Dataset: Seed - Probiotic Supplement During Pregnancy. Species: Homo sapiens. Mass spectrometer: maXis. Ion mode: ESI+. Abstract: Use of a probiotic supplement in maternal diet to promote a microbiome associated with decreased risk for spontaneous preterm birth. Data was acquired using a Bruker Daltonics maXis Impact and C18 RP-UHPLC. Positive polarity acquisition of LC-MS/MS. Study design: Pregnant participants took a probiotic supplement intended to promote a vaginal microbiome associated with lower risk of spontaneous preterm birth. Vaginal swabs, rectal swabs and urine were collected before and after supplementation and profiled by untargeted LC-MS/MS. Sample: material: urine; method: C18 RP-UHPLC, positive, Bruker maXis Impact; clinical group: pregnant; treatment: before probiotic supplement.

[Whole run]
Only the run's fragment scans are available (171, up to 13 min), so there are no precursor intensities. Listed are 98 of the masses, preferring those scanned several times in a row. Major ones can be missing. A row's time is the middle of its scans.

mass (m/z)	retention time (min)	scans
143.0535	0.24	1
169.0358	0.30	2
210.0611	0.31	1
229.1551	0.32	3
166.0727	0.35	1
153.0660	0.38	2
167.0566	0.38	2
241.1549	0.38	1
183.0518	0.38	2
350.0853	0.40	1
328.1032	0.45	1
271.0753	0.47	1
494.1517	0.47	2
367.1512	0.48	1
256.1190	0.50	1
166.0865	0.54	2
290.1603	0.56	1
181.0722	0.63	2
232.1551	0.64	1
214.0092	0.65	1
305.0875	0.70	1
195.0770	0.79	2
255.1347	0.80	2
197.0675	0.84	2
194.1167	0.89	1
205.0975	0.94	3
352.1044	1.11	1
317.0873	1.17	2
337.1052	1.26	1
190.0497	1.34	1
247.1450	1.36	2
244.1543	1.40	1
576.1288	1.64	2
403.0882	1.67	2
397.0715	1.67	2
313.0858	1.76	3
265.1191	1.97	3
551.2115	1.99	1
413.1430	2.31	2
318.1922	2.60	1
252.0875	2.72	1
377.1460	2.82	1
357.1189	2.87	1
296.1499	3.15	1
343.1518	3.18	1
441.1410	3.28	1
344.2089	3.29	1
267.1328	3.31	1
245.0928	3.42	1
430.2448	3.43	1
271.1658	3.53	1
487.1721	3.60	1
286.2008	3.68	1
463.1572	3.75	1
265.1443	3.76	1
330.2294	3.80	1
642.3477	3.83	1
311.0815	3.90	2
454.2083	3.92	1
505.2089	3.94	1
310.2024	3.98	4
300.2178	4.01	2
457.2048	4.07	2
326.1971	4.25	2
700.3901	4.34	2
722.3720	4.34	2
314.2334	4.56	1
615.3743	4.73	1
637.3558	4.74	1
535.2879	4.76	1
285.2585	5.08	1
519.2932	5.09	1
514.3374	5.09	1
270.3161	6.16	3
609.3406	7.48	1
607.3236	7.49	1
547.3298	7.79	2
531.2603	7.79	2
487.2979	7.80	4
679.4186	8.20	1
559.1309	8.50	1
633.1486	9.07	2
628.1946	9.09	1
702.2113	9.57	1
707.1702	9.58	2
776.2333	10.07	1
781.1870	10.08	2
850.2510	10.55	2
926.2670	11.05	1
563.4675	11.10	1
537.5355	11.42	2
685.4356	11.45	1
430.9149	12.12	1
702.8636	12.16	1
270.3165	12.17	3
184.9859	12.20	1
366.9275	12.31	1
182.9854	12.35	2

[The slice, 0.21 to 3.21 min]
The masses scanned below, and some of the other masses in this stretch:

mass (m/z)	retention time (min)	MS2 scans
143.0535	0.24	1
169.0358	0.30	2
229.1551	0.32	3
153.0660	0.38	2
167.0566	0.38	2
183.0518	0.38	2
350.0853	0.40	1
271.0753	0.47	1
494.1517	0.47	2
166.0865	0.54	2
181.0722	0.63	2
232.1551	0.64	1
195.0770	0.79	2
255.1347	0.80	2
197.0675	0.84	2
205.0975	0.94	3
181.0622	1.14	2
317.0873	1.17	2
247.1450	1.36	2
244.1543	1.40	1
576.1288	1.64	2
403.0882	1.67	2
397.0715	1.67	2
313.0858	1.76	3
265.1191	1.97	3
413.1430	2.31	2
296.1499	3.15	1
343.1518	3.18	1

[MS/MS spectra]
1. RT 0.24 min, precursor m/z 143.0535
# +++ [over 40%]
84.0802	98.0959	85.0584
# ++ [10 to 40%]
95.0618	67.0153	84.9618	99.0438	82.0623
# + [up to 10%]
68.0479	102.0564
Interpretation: No confident match or formula.

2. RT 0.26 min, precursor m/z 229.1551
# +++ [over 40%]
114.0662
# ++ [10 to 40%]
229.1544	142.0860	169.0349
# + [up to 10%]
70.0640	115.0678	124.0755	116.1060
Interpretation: Tentative composition C11H21N2O3+. This scan alone may not settle the call.

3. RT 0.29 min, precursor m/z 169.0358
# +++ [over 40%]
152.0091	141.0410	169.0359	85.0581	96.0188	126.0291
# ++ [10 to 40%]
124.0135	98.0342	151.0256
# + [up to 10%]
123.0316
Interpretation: Likely Uric acid, O=c1[nH]c(=O)c2[nH]c(O)nc2[nH]1 (C5H4N4O3, [M+H]+). Estimated probability 0.84. Class: Imidazopyrimidines.
Ranked candidates for C5H4N4O3 [M+H]+: Uric acid, O=c1[nH]c(=O)c2[nH]c(O)nc2[nH]1 (84%); 2,4-dihydro-1H-pyrazolo[4,3-d]pyrimidine-3,5,7-trione, O=c1[nH]c(=O)c2[nH][nH]c(=O)c2[nH]1 (4%); something else (12%)
Annotated peaks: 169.0359 precursor; 151.0256 C5H3N4O2+; 141.0410 C4H5N4O2+; 126.0291 C4H4N3O2+; 124.0135 C4H2N3O2+; 98.0342 C3H4N3O+; 96.0188 C3H2N3O+

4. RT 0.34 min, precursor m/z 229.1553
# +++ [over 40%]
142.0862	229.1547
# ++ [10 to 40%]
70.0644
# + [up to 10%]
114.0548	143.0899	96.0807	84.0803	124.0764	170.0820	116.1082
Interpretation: [M]+ of C11H21N2O3; best candidate, uncertain: Tmap, CC(C(=O)N1CCCC1C(=O)[O-])[N+](C)(C)C. Estimated probability 0.68.
Ranked candidates: Tmap, CC(C(=O)N1CCCC1C(=O)[O-])[N+](C)(C)C as [M]+ (68%); C[N+](C)(C)CCC(=O)N1CCCC1C(=O)O as [M]+ (in silico) (3%); something else (29%)
Annotated peaks: 229.1547 precursor; 142.0862 C7H12NO2+; 124.0764 C7H10NO+; 114.0548 C5H8NO2+; 96.0807 C6H10N+; 84.0803 C5H10N+; 70.0644 C4H8N+

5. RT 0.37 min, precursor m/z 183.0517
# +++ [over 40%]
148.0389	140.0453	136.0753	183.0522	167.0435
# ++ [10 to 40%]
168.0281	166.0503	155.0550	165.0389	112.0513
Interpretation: Composition C6H7N4O3+; not identified further. This scan alone may not settle the call.

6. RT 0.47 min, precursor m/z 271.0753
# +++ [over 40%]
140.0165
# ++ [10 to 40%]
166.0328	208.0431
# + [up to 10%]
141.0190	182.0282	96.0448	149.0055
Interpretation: Likely 3-(Cystein-S-yl)paracetamol, CC(=O)Nc1ccc(O)c(SCC(N)C(=O)O)c1 (C11H14N2O4S, [M+H]+). Estimated probability 0.73. Class: Carboxylic acids and derivatives.
Ranked candidates for C11H14N2O4S [M+H]+: 3-(Cystein-S-yl)paracetamol, CC(=O)Nc1ccc(O)c(SCC(N)C(=O)O)c1 (73%); CC(=O)Nc1ccc(O)cc1SCC(N)C(=O)O (4%); something else (23%)
Annotated peaks: 208.0431 C10H10NO2S+; 166.0328 C8H8NOS+; 140.0165 C6H6NOS+; 96.0448 C5H6NO+

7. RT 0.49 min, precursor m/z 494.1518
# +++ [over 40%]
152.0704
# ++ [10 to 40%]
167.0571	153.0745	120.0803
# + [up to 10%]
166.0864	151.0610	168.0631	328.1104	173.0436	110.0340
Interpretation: By mass alone: 152.0704 C8H10NO2+, 120.0803 C8H10N+.

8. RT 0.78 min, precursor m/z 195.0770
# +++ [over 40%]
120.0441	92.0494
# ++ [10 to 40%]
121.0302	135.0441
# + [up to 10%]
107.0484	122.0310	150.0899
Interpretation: Likely 4-Aminohippuric acid, Nc1ccc(C(=O)NCC(=O)O)cc1 (C9H10N2O3, [M+H]+). Estimated probability 0.82. Class: Benzene and substituted derivatives.
Ranked candidates for C9H10N2O3 [M+H]+: 4-Aminohippuric acid, Nc1ccc(C(=O)NCC(=O)O)cc1 (82%); something else (18%)
Annotated peaks: 135.0441 C8H7O2+; 120.0441 C7H6NO+ (piece *C(=O)c1ccc(N)cc1); 107.0484 C7H7O+; 92.0494 C6H6N+ (piece *c1ccc(N)cc1)

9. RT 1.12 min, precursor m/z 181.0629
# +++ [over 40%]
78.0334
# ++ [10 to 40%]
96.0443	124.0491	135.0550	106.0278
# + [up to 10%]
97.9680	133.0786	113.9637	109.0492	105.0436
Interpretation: No confident match or formula.

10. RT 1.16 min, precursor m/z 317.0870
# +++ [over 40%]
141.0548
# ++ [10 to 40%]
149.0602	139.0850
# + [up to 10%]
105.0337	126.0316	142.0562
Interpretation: Likely formula C13H16O9 ([M+H]+, ion C13H17O9+). Estimated probability 0.87. Class: Organooxygen compounds. This scan alone may not settle the call.
Annotated peaks: 149.0602 C9H9O2+; 141.0548 C7H9O3+; 105.0337 C7H5O+

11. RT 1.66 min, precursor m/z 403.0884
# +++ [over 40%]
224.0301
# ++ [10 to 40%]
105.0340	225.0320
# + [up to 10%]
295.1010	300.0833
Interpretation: Ranked ion formulas (unconfirmed): C20H20ClN2O3S+, score 0.19.

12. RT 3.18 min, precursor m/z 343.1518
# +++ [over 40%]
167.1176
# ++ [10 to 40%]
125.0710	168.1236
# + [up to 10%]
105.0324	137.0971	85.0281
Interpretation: Neutral losses: C6H8O6 to 167.1176. By mass alone: 125.0710 C6H9N2O+. Ranked ion formulas (unconfirmed): C16H19N6O3+, score 0.29.

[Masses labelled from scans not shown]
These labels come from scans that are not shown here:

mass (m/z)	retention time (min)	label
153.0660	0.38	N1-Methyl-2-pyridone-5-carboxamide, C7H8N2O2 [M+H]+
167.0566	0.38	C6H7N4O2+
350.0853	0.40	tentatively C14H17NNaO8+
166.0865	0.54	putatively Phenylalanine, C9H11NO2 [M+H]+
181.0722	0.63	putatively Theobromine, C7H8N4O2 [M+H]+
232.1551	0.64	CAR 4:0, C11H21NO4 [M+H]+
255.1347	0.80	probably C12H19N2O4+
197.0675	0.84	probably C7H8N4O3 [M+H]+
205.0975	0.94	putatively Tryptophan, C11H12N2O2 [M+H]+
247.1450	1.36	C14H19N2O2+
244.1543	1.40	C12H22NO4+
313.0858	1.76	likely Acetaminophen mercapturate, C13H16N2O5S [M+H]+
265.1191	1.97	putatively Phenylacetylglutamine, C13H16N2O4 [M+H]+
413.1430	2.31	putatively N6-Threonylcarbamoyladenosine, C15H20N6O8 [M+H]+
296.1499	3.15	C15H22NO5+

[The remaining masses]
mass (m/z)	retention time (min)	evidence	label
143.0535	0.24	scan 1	unassigned
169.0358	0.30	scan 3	likely Uric acid, C5H4N4O3 [M+H]+
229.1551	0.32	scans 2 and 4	tentatively Tmap, C11H21N2O3 [M]+
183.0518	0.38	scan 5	probably C6H7N4O3+
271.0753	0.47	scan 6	likely 3-(Cystein-S-yl)paracetamol, C11H14N2O4S [M+H]+
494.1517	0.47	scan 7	unassigned
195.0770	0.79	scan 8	likely 4-Aminohippuric acid, C9H10N2O3 [M+H]+
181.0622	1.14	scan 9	unassigned
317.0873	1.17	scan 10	probably C13H16O9 [M+H]+
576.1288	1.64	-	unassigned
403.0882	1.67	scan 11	unassigned
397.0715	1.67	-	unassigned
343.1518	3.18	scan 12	unassigned